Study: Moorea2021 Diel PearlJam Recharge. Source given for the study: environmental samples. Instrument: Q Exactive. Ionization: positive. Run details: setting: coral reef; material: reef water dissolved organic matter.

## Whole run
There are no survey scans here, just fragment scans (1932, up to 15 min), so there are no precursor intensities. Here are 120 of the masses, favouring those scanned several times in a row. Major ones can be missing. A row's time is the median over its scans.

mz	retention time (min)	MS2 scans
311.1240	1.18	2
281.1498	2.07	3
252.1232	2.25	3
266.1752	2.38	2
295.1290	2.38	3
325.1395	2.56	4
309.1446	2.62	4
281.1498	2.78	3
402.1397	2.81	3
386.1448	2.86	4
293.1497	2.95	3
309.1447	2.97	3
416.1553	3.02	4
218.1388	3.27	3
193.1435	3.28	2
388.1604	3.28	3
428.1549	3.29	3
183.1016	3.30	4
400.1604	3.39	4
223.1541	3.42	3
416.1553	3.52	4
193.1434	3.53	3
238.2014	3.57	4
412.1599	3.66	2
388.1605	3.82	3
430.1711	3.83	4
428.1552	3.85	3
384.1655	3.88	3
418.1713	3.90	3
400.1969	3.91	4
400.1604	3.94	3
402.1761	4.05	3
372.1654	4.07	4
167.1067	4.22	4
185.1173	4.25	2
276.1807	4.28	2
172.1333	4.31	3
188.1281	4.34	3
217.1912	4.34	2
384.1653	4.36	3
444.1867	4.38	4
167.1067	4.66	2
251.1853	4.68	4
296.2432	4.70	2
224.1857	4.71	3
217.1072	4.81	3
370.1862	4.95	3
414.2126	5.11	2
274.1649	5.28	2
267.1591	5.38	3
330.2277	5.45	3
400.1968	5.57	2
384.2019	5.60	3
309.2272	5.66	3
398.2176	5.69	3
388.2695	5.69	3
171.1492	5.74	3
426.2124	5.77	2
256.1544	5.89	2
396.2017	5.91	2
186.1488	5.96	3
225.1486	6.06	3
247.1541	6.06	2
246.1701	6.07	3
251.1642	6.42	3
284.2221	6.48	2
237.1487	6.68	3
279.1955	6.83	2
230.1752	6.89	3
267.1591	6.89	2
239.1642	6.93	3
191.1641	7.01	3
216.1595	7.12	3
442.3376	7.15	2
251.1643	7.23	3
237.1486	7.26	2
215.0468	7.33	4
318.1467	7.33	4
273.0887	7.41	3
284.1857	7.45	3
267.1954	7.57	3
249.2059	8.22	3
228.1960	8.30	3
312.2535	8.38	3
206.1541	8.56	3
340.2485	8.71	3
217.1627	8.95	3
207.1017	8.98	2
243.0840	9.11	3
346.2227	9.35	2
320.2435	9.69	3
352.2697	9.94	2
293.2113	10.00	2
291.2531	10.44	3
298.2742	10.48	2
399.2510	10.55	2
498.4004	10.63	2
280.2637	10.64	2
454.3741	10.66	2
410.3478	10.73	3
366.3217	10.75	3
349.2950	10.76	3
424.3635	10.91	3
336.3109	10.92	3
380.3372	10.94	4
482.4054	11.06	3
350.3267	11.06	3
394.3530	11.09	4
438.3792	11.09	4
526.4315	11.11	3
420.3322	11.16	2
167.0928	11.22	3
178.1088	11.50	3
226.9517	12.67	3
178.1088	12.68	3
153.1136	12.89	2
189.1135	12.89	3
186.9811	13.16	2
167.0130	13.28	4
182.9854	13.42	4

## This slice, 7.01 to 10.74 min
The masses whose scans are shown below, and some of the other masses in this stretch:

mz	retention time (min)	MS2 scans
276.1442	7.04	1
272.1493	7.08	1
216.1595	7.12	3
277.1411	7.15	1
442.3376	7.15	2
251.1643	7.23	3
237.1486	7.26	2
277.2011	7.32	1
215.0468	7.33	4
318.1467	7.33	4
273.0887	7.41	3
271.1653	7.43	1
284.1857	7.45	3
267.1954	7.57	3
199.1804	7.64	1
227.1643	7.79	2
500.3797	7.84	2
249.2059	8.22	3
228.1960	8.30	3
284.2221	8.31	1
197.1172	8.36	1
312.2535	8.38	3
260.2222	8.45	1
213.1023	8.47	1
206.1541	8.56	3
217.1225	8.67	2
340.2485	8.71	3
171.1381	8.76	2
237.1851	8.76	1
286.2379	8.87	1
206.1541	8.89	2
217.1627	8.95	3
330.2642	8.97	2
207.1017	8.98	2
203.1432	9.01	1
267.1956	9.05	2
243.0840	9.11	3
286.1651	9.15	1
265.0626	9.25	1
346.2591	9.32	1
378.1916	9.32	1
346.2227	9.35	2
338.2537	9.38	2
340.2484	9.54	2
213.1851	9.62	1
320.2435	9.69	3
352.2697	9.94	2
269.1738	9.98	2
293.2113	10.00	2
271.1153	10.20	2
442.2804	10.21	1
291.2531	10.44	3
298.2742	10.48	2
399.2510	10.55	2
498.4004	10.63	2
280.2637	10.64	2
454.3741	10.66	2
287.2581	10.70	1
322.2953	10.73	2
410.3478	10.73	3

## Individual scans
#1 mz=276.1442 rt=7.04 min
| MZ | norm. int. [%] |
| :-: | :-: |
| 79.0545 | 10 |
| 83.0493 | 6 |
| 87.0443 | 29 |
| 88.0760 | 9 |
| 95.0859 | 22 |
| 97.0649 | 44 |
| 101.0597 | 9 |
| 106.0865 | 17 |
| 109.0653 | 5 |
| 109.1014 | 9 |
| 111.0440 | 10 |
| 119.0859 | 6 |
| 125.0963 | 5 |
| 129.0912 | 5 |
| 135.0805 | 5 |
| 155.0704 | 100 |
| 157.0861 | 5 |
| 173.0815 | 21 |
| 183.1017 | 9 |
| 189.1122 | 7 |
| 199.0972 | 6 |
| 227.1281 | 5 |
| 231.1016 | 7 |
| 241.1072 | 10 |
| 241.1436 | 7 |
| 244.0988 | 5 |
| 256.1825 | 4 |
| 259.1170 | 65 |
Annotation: Composition C12H22NO6+; not identified further.
Assigned peaks:
- 259.1170 C12H19O6+ loss of NH3
- 241.1072 C12H17O5+ loss of H2O + NH3
- 199.0972 C10H15O4+ loss of C2H7NO2
- 189.1122 C9H17O4+ loss of C3H5NO2
- 183.1017 C10H15O3+ loss of C2H7NO3
- 173.0815 C8H13O4+
- 157.0861 C8H13O3+
- 155.0704 C8H11O3+
- 135.0805 C9H11O+
- 129.0912 C7H13O2+
- 125.0963 C8H13O+
- 119.0859 C9H11+
- 111.0440 C6H7O2+
- 109.1014 C8H13+
- 109.0653 C7H9O+
- 101.0597 C5H9O2+
- 97.0649 C6H9O+
- 95.0859 C7H11+
- 87.0443 C4H7O2+
- 83.0493 C5H7O+
- 79.0545 C6H7+

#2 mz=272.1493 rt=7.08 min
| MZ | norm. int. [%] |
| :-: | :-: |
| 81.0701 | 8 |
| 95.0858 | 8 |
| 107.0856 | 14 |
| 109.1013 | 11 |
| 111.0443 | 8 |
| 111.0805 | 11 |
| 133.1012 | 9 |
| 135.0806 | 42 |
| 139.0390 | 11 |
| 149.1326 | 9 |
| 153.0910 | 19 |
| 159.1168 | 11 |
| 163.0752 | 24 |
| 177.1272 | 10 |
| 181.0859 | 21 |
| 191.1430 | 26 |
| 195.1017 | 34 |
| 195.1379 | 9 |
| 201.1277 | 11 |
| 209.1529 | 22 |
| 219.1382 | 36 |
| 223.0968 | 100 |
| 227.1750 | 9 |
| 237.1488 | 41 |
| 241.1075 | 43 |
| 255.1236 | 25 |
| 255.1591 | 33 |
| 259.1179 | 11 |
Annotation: C13H22NO5+; most likely C13H18O5 as [M+NH4]+. No structure assigned.
Assigned peaks:
- 255.1236 C13H19O5+ loss of NH3
- 241.1075 C12H17O5+ loss of CH5N
- 223.0968 C12H15O4+
- 195.1379 C12H19O2+ loss of CH3NO3
- 195.1017 C11H15O3+ loss of C2H7NO2
- 181.0859 C10H13O3+ loss of C3H9NO2
- 177.1272 C12H17O+ loss of CH5NO4
- 163.0752 C10H11O2+
- 159.1168 C12H15+
- 153.0910 C9H13O2+
- 149.1326 C11H17+
- 139.0390 C7H7O3+
- 135.0806 C9H11O+
- 133.1012 C10H13+
- 111.0805 C7H11O+
- 111.0443 C6H7O2+
- 109.1013 C8H13+
- 107.0856 C8H11+
- 95.0858 C7H11+
- 81.0701 C6H9+

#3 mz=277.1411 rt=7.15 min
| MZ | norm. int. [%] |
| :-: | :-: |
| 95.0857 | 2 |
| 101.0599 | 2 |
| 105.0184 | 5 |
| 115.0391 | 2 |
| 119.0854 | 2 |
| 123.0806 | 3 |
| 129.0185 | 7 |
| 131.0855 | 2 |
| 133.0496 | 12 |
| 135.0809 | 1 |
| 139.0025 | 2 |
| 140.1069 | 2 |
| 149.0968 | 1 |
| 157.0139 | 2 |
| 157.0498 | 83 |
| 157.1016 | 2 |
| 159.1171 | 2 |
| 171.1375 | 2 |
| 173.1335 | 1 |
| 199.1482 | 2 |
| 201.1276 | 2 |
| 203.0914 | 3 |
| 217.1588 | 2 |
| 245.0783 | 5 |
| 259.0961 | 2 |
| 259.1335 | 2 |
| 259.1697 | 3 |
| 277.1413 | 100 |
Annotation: Composition C14H22NaO4+; not identified further. Another ion of the same compound would help confirm this.
Assigned peaks:
- 277.1413 C14H22NaO4+ precursor
- 157.0498 C7H9O4+
- 133.0496 C5H9O4+
- 129.0185 C5H5O4+
- 105.0184 C3H5O4+

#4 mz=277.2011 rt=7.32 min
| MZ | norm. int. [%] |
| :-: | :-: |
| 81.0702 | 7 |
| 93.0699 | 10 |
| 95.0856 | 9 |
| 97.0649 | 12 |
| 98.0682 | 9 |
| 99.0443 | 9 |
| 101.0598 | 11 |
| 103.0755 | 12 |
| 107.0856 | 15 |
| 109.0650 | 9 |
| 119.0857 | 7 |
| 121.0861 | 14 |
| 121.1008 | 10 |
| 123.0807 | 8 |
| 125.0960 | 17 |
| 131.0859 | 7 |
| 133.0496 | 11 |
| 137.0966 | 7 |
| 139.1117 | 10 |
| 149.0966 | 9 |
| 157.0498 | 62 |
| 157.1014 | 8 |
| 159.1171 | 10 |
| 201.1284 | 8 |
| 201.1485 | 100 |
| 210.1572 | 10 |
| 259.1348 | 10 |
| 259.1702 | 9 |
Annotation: C14H29O5+; most likely C14H28O5 as [M+H]+. No structure assigned.
Ranked candidates for C14H28O5 [M+H]+:
- 13% COCCOCCOC(=O)CCCCCCCCO (in silico)
- 87% other
Assigned peaks:
- 201.1485 C11H21O3+ loss of C3H8O2
- 159.1171 C12H15+
- 149.0966 C10H13O+
- 139.1117 C9H15O+
- 137.0966 C9H13O+
- 133.0496 C5H9O4+
- 131.0859 C10H11+
- 125.0960 C8H13O+
- 123.0807 C8H11O+
- 121.1008 C9H13+
- 121.0861 C5H13O3+
- 119.0857 C9H11+
- 109.0650 C7H9O+
- 107.0856 C8H11+
- 103.0755 C5H11O2+
- 101.0598 C5H9O2+
- 99.0443 C5H7O2+
- 97.0649 C6H9O+
- 95.0856 C7H11+
- 93.0699 C7H9+
- 81.0702 C6H9+

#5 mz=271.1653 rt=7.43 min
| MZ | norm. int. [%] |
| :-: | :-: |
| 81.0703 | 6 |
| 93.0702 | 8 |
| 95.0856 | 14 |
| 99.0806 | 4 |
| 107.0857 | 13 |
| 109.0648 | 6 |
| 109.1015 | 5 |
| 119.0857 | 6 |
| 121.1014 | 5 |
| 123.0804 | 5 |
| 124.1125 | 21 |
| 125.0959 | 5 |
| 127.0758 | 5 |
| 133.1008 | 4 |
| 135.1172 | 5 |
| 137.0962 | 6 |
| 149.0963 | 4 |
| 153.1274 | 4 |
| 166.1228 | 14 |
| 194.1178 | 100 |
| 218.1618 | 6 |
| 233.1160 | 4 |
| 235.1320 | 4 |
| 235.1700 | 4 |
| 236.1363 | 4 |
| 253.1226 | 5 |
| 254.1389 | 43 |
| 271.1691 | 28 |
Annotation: C13H23N2O4+; most likely C13H19NO4 as [M+NH4]+. No structure assigned.
Assigned peaks:
- 254.1389 C13H20NO4+ loss of NH3
- 194.1178 C11H16NO2+ loss of C2H7NO2
- 166.1228 C10H16NO+
- 153.1274 C10H17O+
- 149.0963 C10H13O+
- 137.0962 C9H13O+
- 135.1172 C10H15+
- 127.0758 C7H11O2+
- 125.0959 C8H13O+
- 124.1125 C8H14N+
- 123.0804 C8H11O+
- 121.1014 C9H13+
- 119.0857 C9H11+
- 109.1015 C8H13+
- 109.0648 C7H9O+
- 107.0857 C8H11+
- 99.0806 C6H11O+
- 95.0856 C7H11+
- 93.0702 C7H9+
- 81.0703 C6H9+

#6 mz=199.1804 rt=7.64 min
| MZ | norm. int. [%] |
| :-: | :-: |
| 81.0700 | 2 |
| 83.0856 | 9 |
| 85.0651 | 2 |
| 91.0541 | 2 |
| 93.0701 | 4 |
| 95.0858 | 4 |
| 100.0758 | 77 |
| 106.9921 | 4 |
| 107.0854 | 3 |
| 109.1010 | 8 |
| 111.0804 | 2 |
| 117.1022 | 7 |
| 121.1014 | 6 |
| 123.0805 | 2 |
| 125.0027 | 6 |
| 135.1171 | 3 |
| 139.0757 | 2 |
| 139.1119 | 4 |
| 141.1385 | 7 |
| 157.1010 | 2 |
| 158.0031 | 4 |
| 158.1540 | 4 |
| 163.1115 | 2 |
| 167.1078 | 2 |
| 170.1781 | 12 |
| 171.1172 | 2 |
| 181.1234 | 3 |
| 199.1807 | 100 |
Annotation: C11H23N2O+; most likely C11H22N2O as [M+H]+. No structure assigned.
Assigned peaks:
- 199.1807 C11H23N2O+ precursor
- 158.1540 C9H20NO+ loss of C2H3N
- 141.1385 C8H17N2+ loss of C3H6O
- 139.1119 C9H15O+ loss of C2H8N2
- 121.1014 C9H13+
- 117.1022 C5H13N2O+ loss of C6H10
- 109.1010 C8H13+ loss of C3H10N2O
- 100.0758 C5H10NO+ loss of C6H13N
- 95.0858 C7H11+
- 93.0701 C7H9+
- 83.0856 C6H11+

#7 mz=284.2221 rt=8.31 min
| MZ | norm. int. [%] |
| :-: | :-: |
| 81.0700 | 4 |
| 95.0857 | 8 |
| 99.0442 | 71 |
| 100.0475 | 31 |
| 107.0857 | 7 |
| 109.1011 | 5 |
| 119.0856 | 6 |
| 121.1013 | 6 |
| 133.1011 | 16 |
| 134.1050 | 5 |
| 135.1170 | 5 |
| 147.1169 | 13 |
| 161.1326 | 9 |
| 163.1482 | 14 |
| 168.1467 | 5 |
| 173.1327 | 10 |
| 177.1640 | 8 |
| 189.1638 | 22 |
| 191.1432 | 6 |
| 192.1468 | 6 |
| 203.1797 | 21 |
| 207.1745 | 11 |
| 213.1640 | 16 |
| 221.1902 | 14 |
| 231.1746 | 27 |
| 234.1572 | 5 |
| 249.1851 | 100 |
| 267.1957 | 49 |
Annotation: Composition C16H30NO3+; not identified further.
Assigned peaks:
- 267.1957 C16H27O3+ loss of NH3
- 249.1851 C16H25O2+ loss of H2O + NH3
- 231.1746 C16H23O+ loss of 2 H2O + NH3
- 221.1902 C15H25O+ loss of CH5NO2
- 213.1640 C16H21+
- 207.1745 C14H23O+ loss of C2H7NO2
- 203.1797 C15H23+
- 191.1432 C13H19O+
- 189.1638 C14H21+
- 177.1640 C13H21+
- 173.1327 C13H17+
- 163.1482 C12H19+
- 147.1169 C11H15+
- 135.1170 C10H15+
- 133.1011 C10H13+
- 121.1013 C9H13+
- 119.0856 C9H11+
- 109.1011 C8H13+
- 107.0857 C8H11+
- 99.0442 C5H7O2+
- 95.0857 C7H11+
- 81.0700 C6H9+

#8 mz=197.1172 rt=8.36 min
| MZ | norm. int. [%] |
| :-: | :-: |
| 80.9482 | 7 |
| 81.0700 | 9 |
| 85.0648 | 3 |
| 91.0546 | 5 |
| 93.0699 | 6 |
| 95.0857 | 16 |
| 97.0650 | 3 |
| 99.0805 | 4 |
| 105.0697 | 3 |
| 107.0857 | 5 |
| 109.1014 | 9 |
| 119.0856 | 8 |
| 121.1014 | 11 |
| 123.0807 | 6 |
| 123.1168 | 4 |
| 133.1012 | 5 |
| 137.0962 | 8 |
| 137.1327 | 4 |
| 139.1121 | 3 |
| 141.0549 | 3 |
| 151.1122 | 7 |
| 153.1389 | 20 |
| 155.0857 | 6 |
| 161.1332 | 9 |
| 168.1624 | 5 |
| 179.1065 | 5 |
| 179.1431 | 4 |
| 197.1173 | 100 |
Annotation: Composition C11H17O3+; not identified further.
Assigned peaks:
- 197.1173 C11H17O3+ precursor
- 179.1065 C11H15O2+ loss of H2O
- 151.1122 C10H15O+ loss of CH2O2
- 141.0549 C7H9O3+ loss of C4H8
- 139.1121 C9H15O+ loss of C2H2O2
- 137.0962 C9H13O+ loss of C2H4O2
- 133.1012 C10H13+ loss of CH2O2 + H2O
- 123.1168 C9H15+ loss of C2H2O3
- 123.0807 C8H11O+ loss of C3H6O2
- 121.1014 C9H13+ loss of C2H4O3
- 119.0856 C9H11+ loss of C2H6O3
- 109.1014 C8H13+ loss of C3H4O3
- 107.0857 C8H11+ loss of C3H6O3
- 105.0697 C8H9+ loss of C3H8O3
- 99.0805 C6H11O+ loss of C5H6O2
- 97.0650 C6H9O+
- 95.0857 C7H11+
- 93.0699 C7H9+
- 91.0546 C7H7+
- 85.0648 C5H9O+
- 81.0700 C6H9+

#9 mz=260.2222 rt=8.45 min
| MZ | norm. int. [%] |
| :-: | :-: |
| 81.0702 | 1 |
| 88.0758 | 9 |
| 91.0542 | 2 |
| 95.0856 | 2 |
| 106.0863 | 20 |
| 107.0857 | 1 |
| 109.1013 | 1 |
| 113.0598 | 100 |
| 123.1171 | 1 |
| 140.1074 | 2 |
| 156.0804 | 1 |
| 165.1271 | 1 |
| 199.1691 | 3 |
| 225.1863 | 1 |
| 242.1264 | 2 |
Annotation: Tentatively N,N-bis(2-hydroxyethyl)decanamide, CCCCCCCCCC(=O)N(CCO)CCO (C14H29NO3, [M+H]+). Class: Fatty Acyls.
Ranked candidates for C14H29NO3 [M+H]+:
- 53% N,N-bis(2-hydroxyethyl)decanamide, CCCCCCCCCC(=O)N(CCO)CCO
- 47% other
Assigned peaks:
- 113.0598 C6H9O2+
- 106.0863 C4H12NO2+
- 88.0758 C4H10NO+

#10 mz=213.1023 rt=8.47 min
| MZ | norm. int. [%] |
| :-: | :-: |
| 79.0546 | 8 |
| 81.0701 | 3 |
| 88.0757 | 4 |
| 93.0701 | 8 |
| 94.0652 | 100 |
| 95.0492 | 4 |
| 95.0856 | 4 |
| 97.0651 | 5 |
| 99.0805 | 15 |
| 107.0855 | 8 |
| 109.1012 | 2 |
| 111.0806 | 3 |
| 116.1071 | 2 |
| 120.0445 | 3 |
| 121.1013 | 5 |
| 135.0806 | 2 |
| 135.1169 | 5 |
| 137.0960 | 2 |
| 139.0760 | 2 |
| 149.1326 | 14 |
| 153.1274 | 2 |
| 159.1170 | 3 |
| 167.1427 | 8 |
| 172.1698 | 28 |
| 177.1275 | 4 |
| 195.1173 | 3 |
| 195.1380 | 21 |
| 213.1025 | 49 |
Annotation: [M+H]+ of C13H12N2O: 1,3-Diphenylurea, O=C(Nc1ccccc1)Nc1ccccc1. Class: Benzene and substituted derivatives.
Ranked candidates for C13H12N2O [M+H]+:
- 99% 1,3-Diphenylurea, O=C(Nc1ccccc1)Nc1ccccc1
- 1% other
Assigned peaks:
- 213.1025 C13H13N2O+ precursor
- 97.0651 C6H9O+
- 95.0492 C6H7O+
- 94.0652 C6H8N+
- 93.0701 C7H9+
- 79.0546 C6H7+

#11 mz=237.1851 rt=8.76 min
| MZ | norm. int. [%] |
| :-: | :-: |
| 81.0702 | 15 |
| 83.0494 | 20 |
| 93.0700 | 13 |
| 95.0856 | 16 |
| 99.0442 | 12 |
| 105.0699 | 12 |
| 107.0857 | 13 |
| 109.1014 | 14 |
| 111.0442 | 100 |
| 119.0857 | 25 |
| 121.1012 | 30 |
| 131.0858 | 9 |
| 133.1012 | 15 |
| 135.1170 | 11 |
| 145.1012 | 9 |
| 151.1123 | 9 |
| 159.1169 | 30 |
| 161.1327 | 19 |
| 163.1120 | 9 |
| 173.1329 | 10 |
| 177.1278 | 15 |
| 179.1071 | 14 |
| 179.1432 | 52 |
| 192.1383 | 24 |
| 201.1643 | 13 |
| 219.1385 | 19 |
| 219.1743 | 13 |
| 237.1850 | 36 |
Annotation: Composition C15H25O2+; not identified further.
Assigned peaks:
- 237.1850 C15H25O2+ precursor
- 219.1743 C15H23O+ loss of H2O
- 201.1643 C15H21+ loss of 2 H2O
- 179.1432 C12H19O+ loss of C3H6O
- 179.1071 C11H15O2+ loss of C4H10
- 177.1278 C12H17O+ loss of C3H8O
- 173.1329 C13H17+
- 163.1120 C11H15O+ loss of C4H10O
- 161.1327 C12H17+ loss of C3H8O2
- 159.1169 C12H15+
- 151.1123 C10H15O+ loss of C5H10O
- 135.1170 C10H15+
- 133.1012 C10H13+
- 121.1012 C9H13+
- 119.0857 C9H11+
- 111.0442 C6H7O2+
- 109.1014 C8H13+
- 107.0857 C8H11+
- 105.0699 C8H9+
- 99.0442 C5H7O2+
- 95.0856 C7H11+
- 93.0700 C7H9+
- 83.0494 C5H7O+
- 81.0702 C6H9+

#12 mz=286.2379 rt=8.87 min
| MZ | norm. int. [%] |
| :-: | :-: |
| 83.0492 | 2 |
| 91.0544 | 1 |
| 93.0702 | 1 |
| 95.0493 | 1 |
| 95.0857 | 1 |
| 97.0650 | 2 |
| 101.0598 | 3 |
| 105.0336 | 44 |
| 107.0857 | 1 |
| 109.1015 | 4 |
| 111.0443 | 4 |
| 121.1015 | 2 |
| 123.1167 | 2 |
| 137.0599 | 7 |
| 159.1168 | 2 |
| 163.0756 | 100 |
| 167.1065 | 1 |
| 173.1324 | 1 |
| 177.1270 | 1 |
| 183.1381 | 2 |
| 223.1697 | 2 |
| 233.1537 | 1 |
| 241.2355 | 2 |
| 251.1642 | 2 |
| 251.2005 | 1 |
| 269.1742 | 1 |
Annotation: Tentative composition C16H32NO3+. A better scan would help confirm this. Some main peaks are unassigned, so the spectrum may be mixed.

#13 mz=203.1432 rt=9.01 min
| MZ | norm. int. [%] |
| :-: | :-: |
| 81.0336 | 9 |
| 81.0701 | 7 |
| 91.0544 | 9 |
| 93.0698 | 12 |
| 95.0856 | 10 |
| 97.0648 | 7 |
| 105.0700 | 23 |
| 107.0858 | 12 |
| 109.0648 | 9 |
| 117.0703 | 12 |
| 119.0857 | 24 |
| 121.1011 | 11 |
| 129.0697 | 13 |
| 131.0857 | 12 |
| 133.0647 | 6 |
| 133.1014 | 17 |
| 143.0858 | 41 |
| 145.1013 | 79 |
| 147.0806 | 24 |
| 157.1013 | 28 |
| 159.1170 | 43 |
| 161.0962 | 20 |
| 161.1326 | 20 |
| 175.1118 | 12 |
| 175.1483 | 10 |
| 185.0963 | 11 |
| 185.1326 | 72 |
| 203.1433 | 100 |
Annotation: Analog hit: parthenolide | C=C1C(=O)OC2C1CCC(C)=CCCC1(C)OC21 | [M+H-H2O]+ | delta -27.9949 | -CO. (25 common, 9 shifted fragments) That gives C14H19O+. Treat the relationship as a lead only.
Assigned peaks:
- 203.1433 C14H19O+ precursor
- 185.1326 C14H17+ loss of H2O
- 175.1483 C13H19+ loss of CO
- 175.1118 C12H15O+ loss of C2H4
- 161.1326 C12H17+ loss of C2H2O
- 161.0962 C11H13O+ loss of C3H6
- 159.1170 C12H15+ loss of C2H4O
- 157.1013 C12H13+ loss of C2H6O
- 147.0806 C10H11O+ loss of C4H8
- 145.1013 C11H13+ loss of C3H6O
- 143.0858 C11H11+ loss of C3H8O
- 133.1014 C10H13+ loss of C4H6O
- 133.0647 C9H9O+ loss of C5H10
- 131.0857 C10H11+ loss of C4H8O
- 129.0697 C10H9+ loss of C4H10O
- 121.1011 C9H13+ loss of C5H6O
- 119.0857 C9H11+ loss of C5H8O
- 117.0703 C9H9+ loss of C5H10O
- 109.0648 C7H9O+ loss of C7H10
- 107.0858 C8H11+ loss of C6H8O
- 105.0700 C8H9+ loss of C6H10O
- 95.0856 C7H11+
- 93.0698 C7H9+
- 91.0544 C7H7+
- 81.0701 C6H9+
- 81.0336 C5H5O+

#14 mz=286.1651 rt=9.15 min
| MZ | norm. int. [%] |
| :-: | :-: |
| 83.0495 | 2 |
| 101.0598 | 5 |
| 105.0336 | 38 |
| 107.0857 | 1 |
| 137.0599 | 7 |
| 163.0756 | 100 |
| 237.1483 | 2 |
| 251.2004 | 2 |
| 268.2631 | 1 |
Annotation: C14H24NO5+; most likely C14H20O5 as [M+NH4]+. No structure assigned. Some main peaks are unassigned, so the spectrum may be mixed.

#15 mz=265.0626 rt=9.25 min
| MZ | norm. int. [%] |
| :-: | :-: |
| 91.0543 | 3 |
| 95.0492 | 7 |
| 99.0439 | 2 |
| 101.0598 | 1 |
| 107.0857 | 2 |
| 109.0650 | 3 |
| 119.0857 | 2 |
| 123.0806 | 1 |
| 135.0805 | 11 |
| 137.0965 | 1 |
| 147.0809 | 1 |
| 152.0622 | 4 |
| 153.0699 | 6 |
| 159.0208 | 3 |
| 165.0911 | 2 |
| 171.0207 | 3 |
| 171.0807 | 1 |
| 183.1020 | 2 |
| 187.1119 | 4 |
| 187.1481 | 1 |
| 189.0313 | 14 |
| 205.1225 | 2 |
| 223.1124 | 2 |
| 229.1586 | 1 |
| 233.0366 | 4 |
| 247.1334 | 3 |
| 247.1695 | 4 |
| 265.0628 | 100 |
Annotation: C13H14O4P+; most likely C13H13O4P as [M+H]+. No structure assigned.
Ranked candidates for C13H13O4P [M+H]+:
- 29% methyl diphenyl phosphate, COP(=O)(Oc1ccccc1)Oc1ccccc1
- 71% other
Assigned peaks:
- 265.0628 C13H14O4P+ precursor
- 233.0366 C12H10O3P+ loss of CH4O
- 189.0313 C7H10O4P+ loss of C6H4
- 171.0807 C12H11O+ loss of CH3O3P
- 171.0207 C7H8O3P+ loss of C6H6O
- 159.0208 C6H8O3P+
- 153.0699 C12H9+
- 152.0622 C12H8+•
- 147.0809 C10H11O+
- 135.0805 C9H11O+
- 123.0806 C8H11O+
- 119.0857 C9H11+
- 109.0650 C7H9O+
- 107.0857 C8H11+
- 95.0492 C6H7O+
- 91.0543 C7H7+

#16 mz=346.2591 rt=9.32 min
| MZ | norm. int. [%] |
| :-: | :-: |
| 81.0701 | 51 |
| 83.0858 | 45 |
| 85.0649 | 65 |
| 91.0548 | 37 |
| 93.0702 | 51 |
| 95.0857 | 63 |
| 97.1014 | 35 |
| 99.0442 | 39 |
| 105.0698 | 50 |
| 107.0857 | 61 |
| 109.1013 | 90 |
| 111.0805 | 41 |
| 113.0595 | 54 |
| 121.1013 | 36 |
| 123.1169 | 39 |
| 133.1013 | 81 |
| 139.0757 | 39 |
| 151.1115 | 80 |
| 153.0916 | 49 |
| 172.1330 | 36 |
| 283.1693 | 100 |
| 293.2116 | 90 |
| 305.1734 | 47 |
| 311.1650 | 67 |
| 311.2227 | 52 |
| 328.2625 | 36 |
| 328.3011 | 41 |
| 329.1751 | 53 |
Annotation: Tentative composition C18H36NO5+.
Assigned peaks:
- 311.2227 C18H31O4+ loss of H2O + NH3
- 293.2116 C18H29O3+ loss of 2 H2O + NH3
- 172.1330 C9H18NO2+
- 153.0916 C9H13O2+
- 151.1115 C10H15O+
- 139.0757 C8H11O2+
- 133.1013 C10H13+
- 123.1169 C9H15+
- 121.1013 C9H13+
- 113.0595 C6H9O2+
- 111.0805 C7H11O+
- 109.1013 C8H13+
- 107.0857 C8H11+
- 105.0698 C8H9+
- 99.0442 C5H7O2+
- 97.1014 C7H13+
- 95.0857 C7H11+
- 93.0702 C7H9+
- 91.0548 C7H7+
- 85.0649 C5H9O+
- 83.0858 C6H11+
- 81.0701 C6H9+

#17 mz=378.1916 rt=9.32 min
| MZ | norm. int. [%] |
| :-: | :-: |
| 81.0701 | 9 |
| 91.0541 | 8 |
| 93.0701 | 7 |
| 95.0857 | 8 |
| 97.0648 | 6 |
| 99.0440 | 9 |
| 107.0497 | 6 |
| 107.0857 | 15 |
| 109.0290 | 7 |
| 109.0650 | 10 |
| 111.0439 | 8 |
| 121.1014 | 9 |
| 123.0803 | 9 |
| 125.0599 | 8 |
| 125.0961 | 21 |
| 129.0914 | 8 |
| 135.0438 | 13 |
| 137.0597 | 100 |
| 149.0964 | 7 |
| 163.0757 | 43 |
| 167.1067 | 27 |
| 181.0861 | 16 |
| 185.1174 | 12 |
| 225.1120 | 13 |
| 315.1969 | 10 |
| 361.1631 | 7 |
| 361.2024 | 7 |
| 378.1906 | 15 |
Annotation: C20H28NO6+; most likely C20H24O6 as [M+NH4]+. No structure assigned.
Ranked candidates for C20H24O6 [M+NH4]+:
- 49% Dibenzo-18-crown-6, c1ccc2c(c1)OCCOCCOc1ccccc1OCCOCCO2
- 19% c1ccc2c(c1)OCCOCCOCCOc1ccccc1OCCO2
- 4% OCC1COc2ccccc2OCCOCCOc2ccccc2OC1
- 4% c1cc2cc(c1)OCCOCCOc1cccc(c1)OCCOCCO2
- 4% CC1Oc2ccccc2OCCOCCOc2ccccc2OCC1O
- 20% other
Assigned peaks:
- 378.1906 C20H28NO6+ precursor
- 225.1120 C12H17O4+
- 185.1174 C10H17O3+
- 181.0861 C10H13O3+
- 167.1067 C10H15O2+
- 163.0757 C10H11O2+
- 149.0964 C10H13O+
- 137.0597 C8H9O2+
- 135.0438 C8H7O2+
- 129.0914 C7H13O2+
- 125.0961 C8H13O+
- 125.0599 C7H9O2+
- 123.0803 C8H11O+
- 121.1014 C9H13+
- 111.0439 C6H7O2+
- 109.0650 C7H9O+
- 109.0290 C6H5O2+
- 107.0857 C8H11+
- 107.0497 C7H7O+
- 99.0440 C5H7O2+
- 97.0648 C6H9O+
- 95.0857 C7H11+
- 93.0701 C7H9+
- 91.0541 C7H7+
- 81.0701 C6H9+

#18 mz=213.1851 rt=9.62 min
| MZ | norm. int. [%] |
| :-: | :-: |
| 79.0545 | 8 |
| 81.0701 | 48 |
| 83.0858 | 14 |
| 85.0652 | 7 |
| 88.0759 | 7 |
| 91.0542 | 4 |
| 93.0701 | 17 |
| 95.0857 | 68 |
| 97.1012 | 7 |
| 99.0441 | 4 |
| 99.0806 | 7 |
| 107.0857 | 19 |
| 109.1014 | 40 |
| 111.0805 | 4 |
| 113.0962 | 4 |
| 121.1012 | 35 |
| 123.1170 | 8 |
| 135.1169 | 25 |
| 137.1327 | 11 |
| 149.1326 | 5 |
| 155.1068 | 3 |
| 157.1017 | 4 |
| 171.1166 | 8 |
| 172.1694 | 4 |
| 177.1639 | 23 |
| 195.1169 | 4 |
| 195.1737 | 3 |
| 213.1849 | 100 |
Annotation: Composition C13H25O2+; not identified further.
Assigned peaks:
- 213.1849 C13H25O2+ precursor
- 195.1737 C13H23O+ loss of H2O
- 177.1639 C13H21+ loss of 2 H2O
- 155.1068 C9H15O2+ loss of C4H10
- 149.1326 C11H17+
- 137.1327 C10H17+ loss of C3H8O2
- 135.1169 C10H15+
- 123.1170 C9H15+ loss of C4H10O2
- 113.0962 C7H13O+
- 111.0805 C7H11O+
- 109.1014 C8H13+
- 107.0857 C8H11+
- 99.0806 C6H11O+
- 99.0441 C5H7O2+
- 97.1012 C7H13+
- 95.0857 C7H11+
- 93.0701 C7H9+
- 91.0542 C7H7+
- 85.0652 C5H9O+
- 83.0858 C6H11+
- 81.0701 C6H9+
- 79.0545 C6H7+

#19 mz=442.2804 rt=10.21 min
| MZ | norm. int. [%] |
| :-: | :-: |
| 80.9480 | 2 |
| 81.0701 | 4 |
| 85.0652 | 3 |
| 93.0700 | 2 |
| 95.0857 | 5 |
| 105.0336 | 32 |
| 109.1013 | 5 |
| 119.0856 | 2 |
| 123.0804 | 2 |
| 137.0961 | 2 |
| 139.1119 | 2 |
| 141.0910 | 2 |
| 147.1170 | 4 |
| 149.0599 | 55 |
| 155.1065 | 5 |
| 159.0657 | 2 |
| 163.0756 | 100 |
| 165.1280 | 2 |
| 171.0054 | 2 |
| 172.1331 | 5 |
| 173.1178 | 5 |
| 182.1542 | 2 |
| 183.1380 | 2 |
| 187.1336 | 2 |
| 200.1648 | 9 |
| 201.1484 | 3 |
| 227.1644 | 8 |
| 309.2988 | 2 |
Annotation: Tentative composition C23H40NO7+.
Assigned peaks:
- 227.1644 C13H23O3+
- 200.1648 C11H22NO2+
- 173.1178 C9H17O3+
- 172.1331 C9H18NO2+
- 163.0756 C10H11O2+
- 155.1065 C9H15O2+
- 149.0599 C9H9O2+
- 109.1013 C8H13+
- 105.0336 C7H5O+
- 95.0857 C7H11+

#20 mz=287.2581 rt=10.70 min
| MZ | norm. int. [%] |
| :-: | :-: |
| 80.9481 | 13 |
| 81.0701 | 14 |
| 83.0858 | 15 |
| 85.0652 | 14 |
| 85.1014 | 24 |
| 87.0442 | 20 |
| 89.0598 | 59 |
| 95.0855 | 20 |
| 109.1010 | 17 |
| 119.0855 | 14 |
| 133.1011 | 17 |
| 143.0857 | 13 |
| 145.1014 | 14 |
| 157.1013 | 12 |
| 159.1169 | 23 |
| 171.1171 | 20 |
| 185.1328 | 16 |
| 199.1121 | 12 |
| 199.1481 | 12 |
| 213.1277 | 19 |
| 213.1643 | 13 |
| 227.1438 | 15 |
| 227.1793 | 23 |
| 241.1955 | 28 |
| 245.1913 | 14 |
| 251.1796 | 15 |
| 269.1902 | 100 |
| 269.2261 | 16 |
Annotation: Tentative composition C17H35O3+.

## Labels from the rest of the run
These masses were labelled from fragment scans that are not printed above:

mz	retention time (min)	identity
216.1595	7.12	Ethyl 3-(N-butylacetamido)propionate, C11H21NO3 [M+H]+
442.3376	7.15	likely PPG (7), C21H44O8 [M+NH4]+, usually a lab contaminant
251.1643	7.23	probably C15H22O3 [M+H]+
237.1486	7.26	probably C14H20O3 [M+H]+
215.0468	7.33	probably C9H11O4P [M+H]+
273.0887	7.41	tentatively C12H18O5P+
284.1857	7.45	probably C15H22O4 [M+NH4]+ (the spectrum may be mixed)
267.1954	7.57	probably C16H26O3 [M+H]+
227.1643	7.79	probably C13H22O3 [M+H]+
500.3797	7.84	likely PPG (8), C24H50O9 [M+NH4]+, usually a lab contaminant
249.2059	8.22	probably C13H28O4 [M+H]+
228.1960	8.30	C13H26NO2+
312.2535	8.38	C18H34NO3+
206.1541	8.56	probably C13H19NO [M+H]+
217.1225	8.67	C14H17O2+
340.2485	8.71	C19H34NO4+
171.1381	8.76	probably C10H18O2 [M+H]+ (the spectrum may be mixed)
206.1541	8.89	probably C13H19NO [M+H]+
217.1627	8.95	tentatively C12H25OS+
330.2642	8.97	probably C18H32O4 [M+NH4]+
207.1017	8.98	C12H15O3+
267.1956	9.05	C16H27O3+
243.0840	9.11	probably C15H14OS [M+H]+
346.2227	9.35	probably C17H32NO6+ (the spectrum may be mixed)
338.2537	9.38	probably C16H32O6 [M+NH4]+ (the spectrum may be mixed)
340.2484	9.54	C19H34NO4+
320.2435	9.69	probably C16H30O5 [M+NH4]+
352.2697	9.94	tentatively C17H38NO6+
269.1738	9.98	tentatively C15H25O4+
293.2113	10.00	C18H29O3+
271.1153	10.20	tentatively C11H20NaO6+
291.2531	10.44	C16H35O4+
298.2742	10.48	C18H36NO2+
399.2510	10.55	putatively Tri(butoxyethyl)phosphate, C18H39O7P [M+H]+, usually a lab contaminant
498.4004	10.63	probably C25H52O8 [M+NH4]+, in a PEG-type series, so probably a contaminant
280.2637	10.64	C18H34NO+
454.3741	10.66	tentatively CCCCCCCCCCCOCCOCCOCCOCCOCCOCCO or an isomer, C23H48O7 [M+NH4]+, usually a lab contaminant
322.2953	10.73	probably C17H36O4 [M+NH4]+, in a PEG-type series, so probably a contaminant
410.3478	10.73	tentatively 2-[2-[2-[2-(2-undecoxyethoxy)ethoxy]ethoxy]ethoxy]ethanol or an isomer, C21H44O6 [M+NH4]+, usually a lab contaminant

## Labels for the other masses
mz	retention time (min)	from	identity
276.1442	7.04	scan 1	C12H22NO6+
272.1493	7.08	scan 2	probably C13H18O5 [M+NH4]+
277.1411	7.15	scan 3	probably C14H22NaO4+
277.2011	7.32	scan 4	probably C14H28O5 [M+H]+
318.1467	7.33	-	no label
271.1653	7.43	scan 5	probably C13H19NO4 [M+NH4]+
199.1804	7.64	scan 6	probably C11H22N2O [M+H]+
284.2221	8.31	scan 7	C16H30NO3+
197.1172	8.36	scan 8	C11H17O3+
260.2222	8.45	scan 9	tentatively N,N-bis(2-hydroxyethyl)decanamide, C14H29NO3 [M+H]+, usually a lab contaminant
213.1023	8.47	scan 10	1,3-Diphenylurea, C13H12N2O [M+H]+, usually a lab contaminant
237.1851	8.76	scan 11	C15H25O2+
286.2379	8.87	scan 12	tentatively C16H32NO3+ (the spectrum may be mixed)
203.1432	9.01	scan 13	C14H19O+
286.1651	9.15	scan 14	probably C14H20O5 [M+NH4]+ (the spectrum may be mixed)
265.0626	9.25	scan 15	probably C13H13O4P [M+H]+
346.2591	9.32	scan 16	tentatively C18H36NO5+
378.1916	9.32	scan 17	probably C20H24O6 [M+NH4]+
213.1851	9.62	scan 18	C13H25O2+
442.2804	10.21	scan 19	tentatively C23H40NO7+
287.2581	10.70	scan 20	tentatively C17H35O3+